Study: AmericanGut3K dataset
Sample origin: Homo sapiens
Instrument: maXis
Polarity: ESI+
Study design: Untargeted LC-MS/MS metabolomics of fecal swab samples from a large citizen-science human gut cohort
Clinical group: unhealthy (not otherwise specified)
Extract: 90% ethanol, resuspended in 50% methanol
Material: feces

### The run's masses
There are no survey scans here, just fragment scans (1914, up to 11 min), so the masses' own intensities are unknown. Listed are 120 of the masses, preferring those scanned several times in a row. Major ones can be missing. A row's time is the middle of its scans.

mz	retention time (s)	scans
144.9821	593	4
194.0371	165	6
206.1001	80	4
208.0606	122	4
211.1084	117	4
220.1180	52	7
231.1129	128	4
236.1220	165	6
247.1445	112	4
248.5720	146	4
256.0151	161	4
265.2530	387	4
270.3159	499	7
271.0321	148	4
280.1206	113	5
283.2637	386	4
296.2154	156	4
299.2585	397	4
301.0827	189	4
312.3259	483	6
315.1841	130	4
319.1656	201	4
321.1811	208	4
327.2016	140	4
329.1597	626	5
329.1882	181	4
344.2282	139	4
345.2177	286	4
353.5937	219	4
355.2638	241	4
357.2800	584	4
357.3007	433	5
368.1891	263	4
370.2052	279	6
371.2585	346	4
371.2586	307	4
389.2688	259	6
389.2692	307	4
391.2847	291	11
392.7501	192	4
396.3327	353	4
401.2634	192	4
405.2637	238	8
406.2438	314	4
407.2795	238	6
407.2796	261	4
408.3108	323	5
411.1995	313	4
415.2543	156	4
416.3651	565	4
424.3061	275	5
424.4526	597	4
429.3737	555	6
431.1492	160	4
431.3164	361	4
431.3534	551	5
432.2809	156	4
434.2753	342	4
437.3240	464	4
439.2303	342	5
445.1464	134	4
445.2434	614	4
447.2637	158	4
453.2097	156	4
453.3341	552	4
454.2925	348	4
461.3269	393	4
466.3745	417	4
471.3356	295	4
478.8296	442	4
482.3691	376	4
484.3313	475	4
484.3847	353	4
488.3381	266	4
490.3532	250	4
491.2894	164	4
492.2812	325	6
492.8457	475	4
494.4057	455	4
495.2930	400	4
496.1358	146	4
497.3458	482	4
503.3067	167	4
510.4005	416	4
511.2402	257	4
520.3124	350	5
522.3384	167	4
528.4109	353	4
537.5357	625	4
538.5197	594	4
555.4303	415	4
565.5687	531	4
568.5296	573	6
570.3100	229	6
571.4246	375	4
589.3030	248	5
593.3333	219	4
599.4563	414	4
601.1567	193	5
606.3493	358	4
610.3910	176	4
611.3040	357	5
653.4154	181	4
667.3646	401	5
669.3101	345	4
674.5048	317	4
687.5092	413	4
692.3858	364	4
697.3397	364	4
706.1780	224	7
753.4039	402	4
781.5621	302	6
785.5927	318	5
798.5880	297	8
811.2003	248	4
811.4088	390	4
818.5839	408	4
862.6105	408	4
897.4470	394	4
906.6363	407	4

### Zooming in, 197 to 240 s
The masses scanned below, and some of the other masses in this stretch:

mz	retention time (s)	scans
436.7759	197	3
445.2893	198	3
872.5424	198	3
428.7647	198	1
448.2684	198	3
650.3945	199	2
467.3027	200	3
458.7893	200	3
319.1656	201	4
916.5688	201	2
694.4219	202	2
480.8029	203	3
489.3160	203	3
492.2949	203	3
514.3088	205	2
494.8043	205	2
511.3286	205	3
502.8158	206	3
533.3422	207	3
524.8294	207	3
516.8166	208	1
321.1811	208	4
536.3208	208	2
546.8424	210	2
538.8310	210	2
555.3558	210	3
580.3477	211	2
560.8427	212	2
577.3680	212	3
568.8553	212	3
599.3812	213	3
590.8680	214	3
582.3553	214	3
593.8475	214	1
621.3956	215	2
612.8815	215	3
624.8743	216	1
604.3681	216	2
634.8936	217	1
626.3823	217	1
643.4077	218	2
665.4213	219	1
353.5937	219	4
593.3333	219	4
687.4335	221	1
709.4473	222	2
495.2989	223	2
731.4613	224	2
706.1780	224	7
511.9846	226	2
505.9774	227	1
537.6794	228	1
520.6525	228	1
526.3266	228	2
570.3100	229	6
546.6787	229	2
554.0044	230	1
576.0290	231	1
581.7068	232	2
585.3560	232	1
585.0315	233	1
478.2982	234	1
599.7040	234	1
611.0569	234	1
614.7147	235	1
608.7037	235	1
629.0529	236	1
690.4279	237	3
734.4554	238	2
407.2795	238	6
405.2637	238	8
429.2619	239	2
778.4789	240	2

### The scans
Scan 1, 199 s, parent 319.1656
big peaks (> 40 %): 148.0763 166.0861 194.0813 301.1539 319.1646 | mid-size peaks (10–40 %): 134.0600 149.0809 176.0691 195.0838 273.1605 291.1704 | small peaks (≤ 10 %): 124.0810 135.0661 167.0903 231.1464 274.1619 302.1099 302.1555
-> C17H23N2O4+; most likely C17H22N2O4 as [M+H]+. No structure assigned.
Peaks: 134.0600 C8H8NO+ | 148.0763 C9H10NO+ | 166.0861 C9H12NO2+ | 176.0691 C10H10NO2+ | 194.0813 C10H12NO3+ | 273.1605 C16H21N2O2+ (loss of CH2O2) | 291.1704 C16H23N2O3+ (loss of CO) | 301.1539 C17H21N2O3+ (loss of H2O) | 319.1646 C17H23N2O4+ (precursor)

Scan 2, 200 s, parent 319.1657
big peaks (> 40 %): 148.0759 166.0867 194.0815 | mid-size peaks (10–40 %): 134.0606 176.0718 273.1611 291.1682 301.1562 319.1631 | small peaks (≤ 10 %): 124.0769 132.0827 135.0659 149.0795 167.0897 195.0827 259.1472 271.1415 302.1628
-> C17H23N2O4+; most likely C17H22N2O4 as [M+H]+. No structure assigned.
Peaks: 134.0606 C8H8NO+ | 148.0759 C9H10NO+ | 166.0867 C9H12NO2+ | 194.0815 C10H12NO3+ | 291.1682 C16H23N2O3+ (loss of CO) | 319.1631 C17H23N2O4+ (precursor)

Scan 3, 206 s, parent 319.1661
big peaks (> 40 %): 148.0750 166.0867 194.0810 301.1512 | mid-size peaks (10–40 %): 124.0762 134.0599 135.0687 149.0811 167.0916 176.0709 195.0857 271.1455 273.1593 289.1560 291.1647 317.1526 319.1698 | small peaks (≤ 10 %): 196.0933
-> C17H23N2O4+; most likely C17H22N2O4 as [M+H]+. No structure assigned.
Peaks: 124.0762 C7H10NO+ | 134.0599 C8H8NO+ | 148.0750 C9H10NO+ | 166.0867 C9H12NO2+ | 176.0709 C10H10NO2+ | 194.0810 C10H12NO3+ | 273.1593 C16H21N2O2+ (loss of CH2O2)

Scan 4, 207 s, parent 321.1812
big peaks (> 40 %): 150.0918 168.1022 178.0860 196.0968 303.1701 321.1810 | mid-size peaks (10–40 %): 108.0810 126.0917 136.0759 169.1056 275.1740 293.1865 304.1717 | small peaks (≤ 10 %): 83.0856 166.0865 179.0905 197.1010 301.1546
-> C17H25N2O4+; most likely C17H24N2O4 as [M+H]+. No structure assigned.
Peaks: 83.0856 C6H11+ | 108.0810 C7H10N+ | 126.0917 C7H12NO+ | 136.0759 C8H10NO+ | 150.0918 C9H12NO+ | 166.0865 C9H12NO2+ | 168.1022 C9H14NO2+ | 178.0860 C10H12NO2+ | 196.0968 C10H14NO3+ | 275.1740 C16H23N2O2+ (loss of CH2O2) | 293.1865 C16H25N2O3+ (loss of CO) | 303.1701 C17H23N2O3+ (loss of H2O) | 321.1810 C17H25N2O4+ (precursor)

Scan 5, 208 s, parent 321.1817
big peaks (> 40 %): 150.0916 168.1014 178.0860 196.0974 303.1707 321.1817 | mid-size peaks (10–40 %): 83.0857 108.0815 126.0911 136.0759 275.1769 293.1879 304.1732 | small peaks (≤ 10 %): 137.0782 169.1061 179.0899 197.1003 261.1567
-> C17H25N2O4+; most likely C17H24N2O4 as [M+H]+. No structure assigned.
Peaks: 83.0857 C6H11+ | 108.0815 C7H10N+ | 126.0911 C7H12NO+ | 136.0759 C8H10NO+ | 150.0916 C9H12NO+ | 168.1014 C9H14NO2+ | 178.0860 C10H12NO2+ | 196.0974 C10H14NO3+ | 303.1707 C17H23N2O3+ (loss of H2O) | 321.1817 C17H25N2O4+ (precursor)

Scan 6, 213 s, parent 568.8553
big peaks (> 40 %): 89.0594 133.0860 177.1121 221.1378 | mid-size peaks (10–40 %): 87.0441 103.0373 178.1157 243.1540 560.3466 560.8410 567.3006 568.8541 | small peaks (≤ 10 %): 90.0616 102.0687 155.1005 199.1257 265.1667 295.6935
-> By mass alone: 133.0860 C6H13O3+, 89.0594 C4H9O2+, 87.0441 C4H7O2+. No confident formula. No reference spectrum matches.

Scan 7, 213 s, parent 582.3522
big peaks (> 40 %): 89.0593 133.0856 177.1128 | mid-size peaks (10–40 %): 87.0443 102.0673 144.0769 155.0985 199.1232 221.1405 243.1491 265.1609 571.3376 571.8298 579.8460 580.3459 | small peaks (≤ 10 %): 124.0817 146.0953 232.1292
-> By mass alone: 146.0953 C10H12N+, 89.0593 C4H9O2+, 87.0443 C4H7O2+. No confident formula. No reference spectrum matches.

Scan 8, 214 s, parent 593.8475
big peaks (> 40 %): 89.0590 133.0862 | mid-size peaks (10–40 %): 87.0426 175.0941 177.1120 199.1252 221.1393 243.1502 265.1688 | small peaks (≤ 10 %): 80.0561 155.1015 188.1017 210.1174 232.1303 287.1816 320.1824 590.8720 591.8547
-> By mass alone: 133.0862 C6H13O3+, 89.0590 C4H9O2+. No confident formula. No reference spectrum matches.

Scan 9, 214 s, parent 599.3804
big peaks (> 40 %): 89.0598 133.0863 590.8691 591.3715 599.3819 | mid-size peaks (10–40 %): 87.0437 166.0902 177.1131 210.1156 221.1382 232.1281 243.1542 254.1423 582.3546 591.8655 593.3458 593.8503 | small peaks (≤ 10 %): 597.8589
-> Neutral losses: NH3 to 582.3546. By mass alone: 133.0863 C6H13O3+, 89.0598 C4H9O2+, 87.0437 C4H7O2+. No confident formula. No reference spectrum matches.

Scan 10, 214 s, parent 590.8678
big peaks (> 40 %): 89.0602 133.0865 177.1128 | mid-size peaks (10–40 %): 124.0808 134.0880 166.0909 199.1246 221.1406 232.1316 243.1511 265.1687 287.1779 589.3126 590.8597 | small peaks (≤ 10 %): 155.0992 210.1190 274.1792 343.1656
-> By mass alone: 133.0865 C6H13O3+, 89.0602 C4H9O2+. No confident formula. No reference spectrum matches.

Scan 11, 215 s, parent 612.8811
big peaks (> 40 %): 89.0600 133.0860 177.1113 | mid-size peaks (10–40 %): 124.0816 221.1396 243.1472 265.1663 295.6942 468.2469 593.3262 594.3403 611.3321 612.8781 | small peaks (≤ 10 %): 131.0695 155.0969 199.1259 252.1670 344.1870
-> By mass alone: 133.0860 C6H13O3+, 89.0600 C4H9O2+. No confident formula. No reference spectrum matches.

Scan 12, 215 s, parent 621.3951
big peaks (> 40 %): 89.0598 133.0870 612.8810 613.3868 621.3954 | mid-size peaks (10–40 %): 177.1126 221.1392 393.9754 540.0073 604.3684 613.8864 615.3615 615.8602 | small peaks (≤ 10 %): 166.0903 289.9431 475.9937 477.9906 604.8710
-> Ion formula probably C30H57N2O11+. Another ion of the same compound would help confirm this.

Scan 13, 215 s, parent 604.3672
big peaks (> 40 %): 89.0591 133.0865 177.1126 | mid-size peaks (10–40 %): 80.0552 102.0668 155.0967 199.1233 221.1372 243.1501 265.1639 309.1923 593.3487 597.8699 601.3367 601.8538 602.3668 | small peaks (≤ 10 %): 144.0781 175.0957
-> Ion formula probably C30H54NO11+. A better scan would help confirm this.
Peaks: 89.0591 C4H9O2+ | 133.0865 C6H13O3+ | 175.0957 C8H15O4+ | 177.1126 C8H17O4+ | 221.1372 C10H21O5+ | 265.1639 C12H25O6+ | 309.1923 C17H27NO4+•

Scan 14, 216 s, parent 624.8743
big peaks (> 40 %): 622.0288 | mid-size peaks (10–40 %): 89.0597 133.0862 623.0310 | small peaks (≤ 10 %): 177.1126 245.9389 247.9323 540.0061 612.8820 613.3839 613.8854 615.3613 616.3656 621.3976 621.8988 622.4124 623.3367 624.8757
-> By mass alone: 133.0862 C6H13O3+, 89.0597 C4H9O2+. No confident formula. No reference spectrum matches.

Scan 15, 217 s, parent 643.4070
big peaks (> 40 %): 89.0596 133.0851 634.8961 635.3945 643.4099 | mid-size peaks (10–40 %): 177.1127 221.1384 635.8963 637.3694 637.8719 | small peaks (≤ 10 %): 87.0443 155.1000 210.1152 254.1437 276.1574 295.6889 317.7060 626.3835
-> By mass alone: 89.0596 C4H9O2+, 87.0443 C4H7O2+. No confident formula. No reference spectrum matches.

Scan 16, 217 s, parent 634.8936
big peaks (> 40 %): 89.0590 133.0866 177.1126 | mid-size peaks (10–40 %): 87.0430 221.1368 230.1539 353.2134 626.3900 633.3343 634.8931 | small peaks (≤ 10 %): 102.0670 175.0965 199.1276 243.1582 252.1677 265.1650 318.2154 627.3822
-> By mass alone: 133.0866 C6H13O3+, 89.0590 C4H9O2+, 87.0430 C4H7O2+. No confident formula. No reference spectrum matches.

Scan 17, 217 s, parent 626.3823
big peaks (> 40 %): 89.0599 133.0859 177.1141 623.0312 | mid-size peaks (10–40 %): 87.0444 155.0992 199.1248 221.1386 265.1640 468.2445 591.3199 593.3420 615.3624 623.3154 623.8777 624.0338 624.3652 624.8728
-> By mass alone: 133.0859 C6H13O3+, 89.0599 C4H9O2+, 87.0444 C4H7O2+. No confident formula. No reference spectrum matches.

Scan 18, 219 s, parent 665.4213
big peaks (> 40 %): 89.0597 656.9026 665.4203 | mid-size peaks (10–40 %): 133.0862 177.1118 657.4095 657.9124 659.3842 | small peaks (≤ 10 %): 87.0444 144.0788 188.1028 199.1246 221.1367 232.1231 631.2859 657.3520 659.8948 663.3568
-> Ion formula probably C32H66KO11+. A better scan would help confirm this.
Peaks: 87.0444 C4H7O2+ | 89.0597 C4H9O2+ | 133.0862 C6H13O3+ | 177.1118 C8H17O4+ | 221.1367 C10H21O5+ | 665.4203 C32H66KO11+ (precursor)
Structure candidates for C32H66O11 [M+K]+, most likely first: CCCCCCCCCCCCOCCOCCOCCOCCOCCOCCOCCOCCOCCOCCO (0.24) | none of these (0.76)

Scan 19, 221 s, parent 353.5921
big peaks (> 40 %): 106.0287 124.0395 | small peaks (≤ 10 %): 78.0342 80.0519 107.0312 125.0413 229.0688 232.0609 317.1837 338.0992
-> By mass alone: 124.0395 C6H6NO2+, 78.0342 C5H4N+. No confident formula. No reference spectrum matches.

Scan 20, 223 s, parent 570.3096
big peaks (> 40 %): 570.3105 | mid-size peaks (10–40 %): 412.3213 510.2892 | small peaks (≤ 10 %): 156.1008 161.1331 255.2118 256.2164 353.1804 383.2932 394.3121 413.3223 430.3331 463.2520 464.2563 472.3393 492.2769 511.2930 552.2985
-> C29H48NO8S+; most likely C29H47NO8S as [M+H]+. No structure assigned.
Peaks: 156.1008 C8H14NO2+ | 161.1331 C12H17+ | 255.2118 C19H27+ | 353.1804 C18H27NO6+• | 383.2932 C26H39O2+ | 463.2520 C26H39O5S+ | 472.3393 C29H46NO4+ (loss of H2O4S) | 492.2769 C27H42NO5S+ (loss of C2H6O3) | 510.2892 C27H44NO6S+ (loss of C2H4O2) | 552.2985 C29H46NO7S+ (loss of H2O) | 570.3105 C29H48NO8S+ (precursor)

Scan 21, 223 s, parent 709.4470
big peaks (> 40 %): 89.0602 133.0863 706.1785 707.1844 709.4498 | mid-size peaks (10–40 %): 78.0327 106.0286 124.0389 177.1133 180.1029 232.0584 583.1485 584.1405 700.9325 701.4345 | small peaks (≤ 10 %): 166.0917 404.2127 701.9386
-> Ion formula probably C34H65N2O13+. Another ion of the same compound would help confirm this.

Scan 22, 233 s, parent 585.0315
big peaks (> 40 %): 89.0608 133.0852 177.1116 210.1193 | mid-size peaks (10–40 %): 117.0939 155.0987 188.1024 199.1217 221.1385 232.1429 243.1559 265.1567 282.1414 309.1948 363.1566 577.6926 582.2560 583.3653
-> No confident formula. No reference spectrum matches.

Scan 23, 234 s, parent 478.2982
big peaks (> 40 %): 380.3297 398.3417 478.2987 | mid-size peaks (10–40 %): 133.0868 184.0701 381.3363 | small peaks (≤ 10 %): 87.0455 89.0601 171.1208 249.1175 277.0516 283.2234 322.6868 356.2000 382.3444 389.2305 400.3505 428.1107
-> Ion formula probably C27H44NO4S+.
Peaks: 171.1208 C10H19S+ | 380.3297 C27H42N+ (loss of H2O4S) | 381.3363 C27H43N+• | 382.3444 C27H44N+ (loss of O4S) | 389.2305 C27H33S+ | 398.3417 C27H44NO+ (loss of SO3) | 478.2987 C27H44NO4S+ (precursor)

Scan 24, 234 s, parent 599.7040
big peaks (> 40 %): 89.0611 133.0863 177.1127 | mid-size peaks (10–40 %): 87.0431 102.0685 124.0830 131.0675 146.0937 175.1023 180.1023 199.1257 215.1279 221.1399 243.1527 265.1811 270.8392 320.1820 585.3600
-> By mass alone: 133.0863 C6H13O3+, 87.0431 C4H7O2+. No confident formula. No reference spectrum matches.

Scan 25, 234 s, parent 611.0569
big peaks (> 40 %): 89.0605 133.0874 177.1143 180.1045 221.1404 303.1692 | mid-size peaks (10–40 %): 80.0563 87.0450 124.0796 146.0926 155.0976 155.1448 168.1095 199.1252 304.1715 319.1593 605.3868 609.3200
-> Ion formula probably C25H23BrF3N4O4S+.
Peaks: 146.0926 C5H12N3O2+ | 155.0976 C8H12FN2+ | 180.1045 C7H18NO2S+
Structure candidates for C25H22BrF3N4O4S [M+H]+, most likely first: Saprisartan, CCc1nc(C2CC2)c(C(N)=O)n1Cc1ccc2oc(-c3ccccc3NS(=O)(=O)C(F)(F)F)c(Br)c2c1 (0.25) | none of these (0.75)

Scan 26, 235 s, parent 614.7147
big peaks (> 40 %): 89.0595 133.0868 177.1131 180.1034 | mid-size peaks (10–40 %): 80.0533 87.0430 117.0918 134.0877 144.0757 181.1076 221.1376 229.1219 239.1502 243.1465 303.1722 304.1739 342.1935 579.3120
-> By mass alone: 144.0757 C5H10N3O2+, 117.0918 C6H13O2+, 89.0595 C4H9O2+, 87.0430 C4H7O2+. No confident formula. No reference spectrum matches.

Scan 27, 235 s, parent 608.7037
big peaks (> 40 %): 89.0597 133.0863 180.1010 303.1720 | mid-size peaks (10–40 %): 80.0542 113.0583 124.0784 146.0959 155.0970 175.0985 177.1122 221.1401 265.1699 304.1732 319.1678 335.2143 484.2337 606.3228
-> By mass alone: 146.0959 C10H12N+, 133.0863 C6H13O3+, 89.0597 C4H9O2+. No confident formula. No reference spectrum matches.

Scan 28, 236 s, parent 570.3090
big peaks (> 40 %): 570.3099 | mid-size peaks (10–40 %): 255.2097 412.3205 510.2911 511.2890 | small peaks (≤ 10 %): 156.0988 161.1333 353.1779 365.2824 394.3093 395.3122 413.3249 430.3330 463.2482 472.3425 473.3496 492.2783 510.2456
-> C29H48NO8S+; most likely C29H47NO8S as [M+H]+. No structure assigned.
Peaks: 255.2097 C19H27+ | 353.1779 C19H29O4S+ | 365.2824 C26H37O+ | 394.3093 C27H40NO+ | 395.3122 C24H43O4+ | 412.3205 C27H42NO2+ | 463.2482 C26H39O5S+ | 472.3425 C29H46NO4+ (loss of H2O4S) | 473.3496 C29H47NO4+• | 492.2783 C27H42NO5S+ (loss of C2H6O3) | 570.3099 C29H48NO8S+ (precursor)

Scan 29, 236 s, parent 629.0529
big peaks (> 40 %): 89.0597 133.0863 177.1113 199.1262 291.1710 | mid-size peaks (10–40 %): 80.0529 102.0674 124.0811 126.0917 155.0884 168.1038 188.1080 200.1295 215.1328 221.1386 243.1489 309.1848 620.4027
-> By mass alone: 133.0863 C6H13O3+, 126.0917 C7H12NO+, 89.0597 C4H9O2+. No confident formula. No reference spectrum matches.

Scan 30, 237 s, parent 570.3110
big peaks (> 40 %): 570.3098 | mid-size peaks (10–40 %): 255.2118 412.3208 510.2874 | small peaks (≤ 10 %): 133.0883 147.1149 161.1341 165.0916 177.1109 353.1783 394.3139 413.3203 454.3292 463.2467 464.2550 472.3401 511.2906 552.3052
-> C29H48NO8S+; most likely C29H47NO8S as [M+H]+. No structure assigned. Likely class: Steroids and steroid derivatives.
Peaks: 165.0916 C10H13O2+ | 255.2118 C19H27+ | 353.1783 C19H29O4S+ | 454.3292 C26H46O6+• | 472.3401 C29H46NO4+ (loss of H2O4S) | 510.2874 C27H44NO6S+ (loss of C2H4O2) | 570.3098 C29H48NO8S+ (precursor)

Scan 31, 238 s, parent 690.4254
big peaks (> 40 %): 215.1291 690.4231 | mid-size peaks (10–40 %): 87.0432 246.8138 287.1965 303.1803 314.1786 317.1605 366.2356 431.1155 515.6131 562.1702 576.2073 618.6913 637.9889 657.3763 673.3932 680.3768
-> The ion is C31H64NO15+. A better scan would help confirm this.

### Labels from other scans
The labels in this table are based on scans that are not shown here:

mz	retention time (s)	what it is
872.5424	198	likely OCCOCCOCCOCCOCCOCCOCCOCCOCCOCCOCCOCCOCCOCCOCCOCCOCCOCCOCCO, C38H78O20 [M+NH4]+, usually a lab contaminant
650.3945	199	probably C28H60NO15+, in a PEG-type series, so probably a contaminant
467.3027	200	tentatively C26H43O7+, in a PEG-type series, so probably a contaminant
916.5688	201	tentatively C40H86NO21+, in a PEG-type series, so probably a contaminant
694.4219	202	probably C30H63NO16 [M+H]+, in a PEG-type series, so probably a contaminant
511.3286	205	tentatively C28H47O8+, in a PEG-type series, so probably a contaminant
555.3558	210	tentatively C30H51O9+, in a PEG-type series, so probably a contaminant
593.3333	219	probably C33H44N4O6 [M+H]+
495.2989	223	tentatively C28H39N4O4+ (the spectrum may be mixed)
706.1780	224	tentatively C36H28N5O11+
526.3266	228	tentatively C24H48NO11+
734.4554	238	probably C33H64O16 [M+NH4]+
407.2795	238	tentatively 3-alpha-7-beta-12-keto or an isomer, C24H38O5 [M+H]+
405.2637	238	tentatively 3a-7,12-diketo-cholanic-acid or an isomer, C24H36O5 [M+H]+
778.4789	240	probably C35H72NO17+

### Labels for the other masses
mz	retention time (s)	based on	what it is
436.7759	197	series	likely a PEG-type polymer or detergent, one of a series with steps of C2H4O
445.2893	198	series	likely a PEG-type polymer or detergent, one of a series with steps of C2H4O
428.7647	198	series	likely a PEG-type polymer or detergent, one of a series with steps of C2H4O
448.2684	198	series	likely a PEG-type polymer or detergent, one of a series with steps of C2H4O
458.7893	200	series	likely a PEG-type polymer or detergent, one of a series with steps of C2H4O
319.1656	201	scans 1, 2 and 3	probably C17H22N2O4 [M+H]+
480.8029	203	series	likely a PEG-type polymer or detergent, one of a series with steps of C2H4O
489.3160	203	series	likely a PEG-type polymer or detergent, one of a series with steps of C2H4O
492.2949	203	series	likely a PEG-type polymer or detergent, one of a series with steps of C2H4O
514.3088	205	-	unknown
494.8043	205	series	likely a PEG-type polymer or detergent, one of a series with steps of C2H4O
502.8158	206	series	likely a PEG-type polymer or detergent, one of a series with steps of C2H4O
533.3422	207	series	likely a PEG-type polymer or detergent, one of a series with steps of C2H4O
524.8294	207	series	likely a PEG-type polymer or detergent, one of a series with steps of C2H4O
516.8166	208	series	likely a PEG-type polymer or detergent, one of a series with steps of C2H4O
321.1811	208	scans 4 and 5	probably C17H24N2O4 [M+H]+
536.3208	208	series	likely a PEG-type polymer or detergent, one of a series with steps of C2H4O
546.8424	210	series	likely a PEG-type polymer or detergent, one of a series with steps of C2H4O
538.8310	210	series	likely a PEG-type polymer or detergent, one of a series with steps of C2H4O
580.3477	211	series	likely a PEG-type polymer or detergent, one of a series with steps of C2H4O
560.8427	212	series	likely a PEG-type polymer or detergent, one of a series with steps of C2H4O
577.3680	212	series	likely a PEG-type polymer or detergent, one of a series with steps of C2H4O
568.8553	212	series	likely a PEG-type polymer or detergent, one of a series with steps of C2H4O
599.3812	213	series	likely a PEG-type polymer or detergent, one of a series with steps of C2H4O
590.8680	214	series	likely a PEG-type polymer or detergent, one of a series with steps of C2H4O
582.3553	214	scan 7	unknown
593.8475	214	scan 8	unknown
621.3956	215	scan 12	tentatively C30H57N2O11+
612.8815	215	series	likely a PEG-type polymer or detergent, one of a series with steps of C2H4O
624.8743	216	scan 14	unknown
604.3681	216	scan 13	tentatively C30H54NO11+
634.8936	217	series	likely a PEG-type polymer or detergent, one of a series with steps of C2H4O
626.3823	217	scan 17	unknown
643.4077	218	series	likely a PEG-type polymer or detergent, one of a series with steps of C2H4O
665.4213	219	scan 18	tentatively C32H66KO11+, in a PEG-type series, so probably a contaminant
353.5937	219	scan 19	unknown
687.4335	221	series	likely a PEG-type polymer or detergent, one of a series with steps of C2H4O
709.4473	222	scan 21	tentatively C34H65N2O13+
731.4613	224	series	likely a PEG-type polymer or detergent, one of a series with steps of C2H4O
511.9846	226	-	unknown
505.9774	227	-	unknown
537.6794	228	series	likely a PEG-type polymer or detergent, one of a series with steps of C2H4O
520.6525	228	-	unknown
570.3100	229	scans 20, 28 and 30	probably C29H47NO8S [M+H]+
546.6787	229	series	likely a PEG-type polymer or detergent, one of a series with steps of C2H4O
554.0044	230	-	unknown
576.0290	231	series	likely a PEG-type polymer or detergent, one of a series with steps of C2H4O
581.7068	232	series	likely a PEG-type polymer or detergent, one of a series with steps of C2H4O
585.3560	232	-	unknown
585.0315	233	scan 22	unknown
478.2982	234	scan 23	tentatively C27H44NO4S+
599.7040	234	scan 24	unknown
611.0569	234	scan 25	tentatively C25H23BrF3N4O4S+
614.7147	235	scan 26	unknown
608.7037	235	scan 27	unknown
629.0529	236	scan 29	unknown
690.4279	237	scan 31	probably C31H64NO15+
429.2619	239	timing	probably [M+Na]+ of the molecule that gives 407.2795 (tentatively 3-alpha-7-beta-12-keto or an isomer)

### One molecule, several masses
- At 238 s, 2 masses probably come from one molecule, tentatively 3-alpha-7-beta-12-keto or an isomer (C24H38O5): 407.2795 [M+H]+ and 429.2619 [M+Na]+.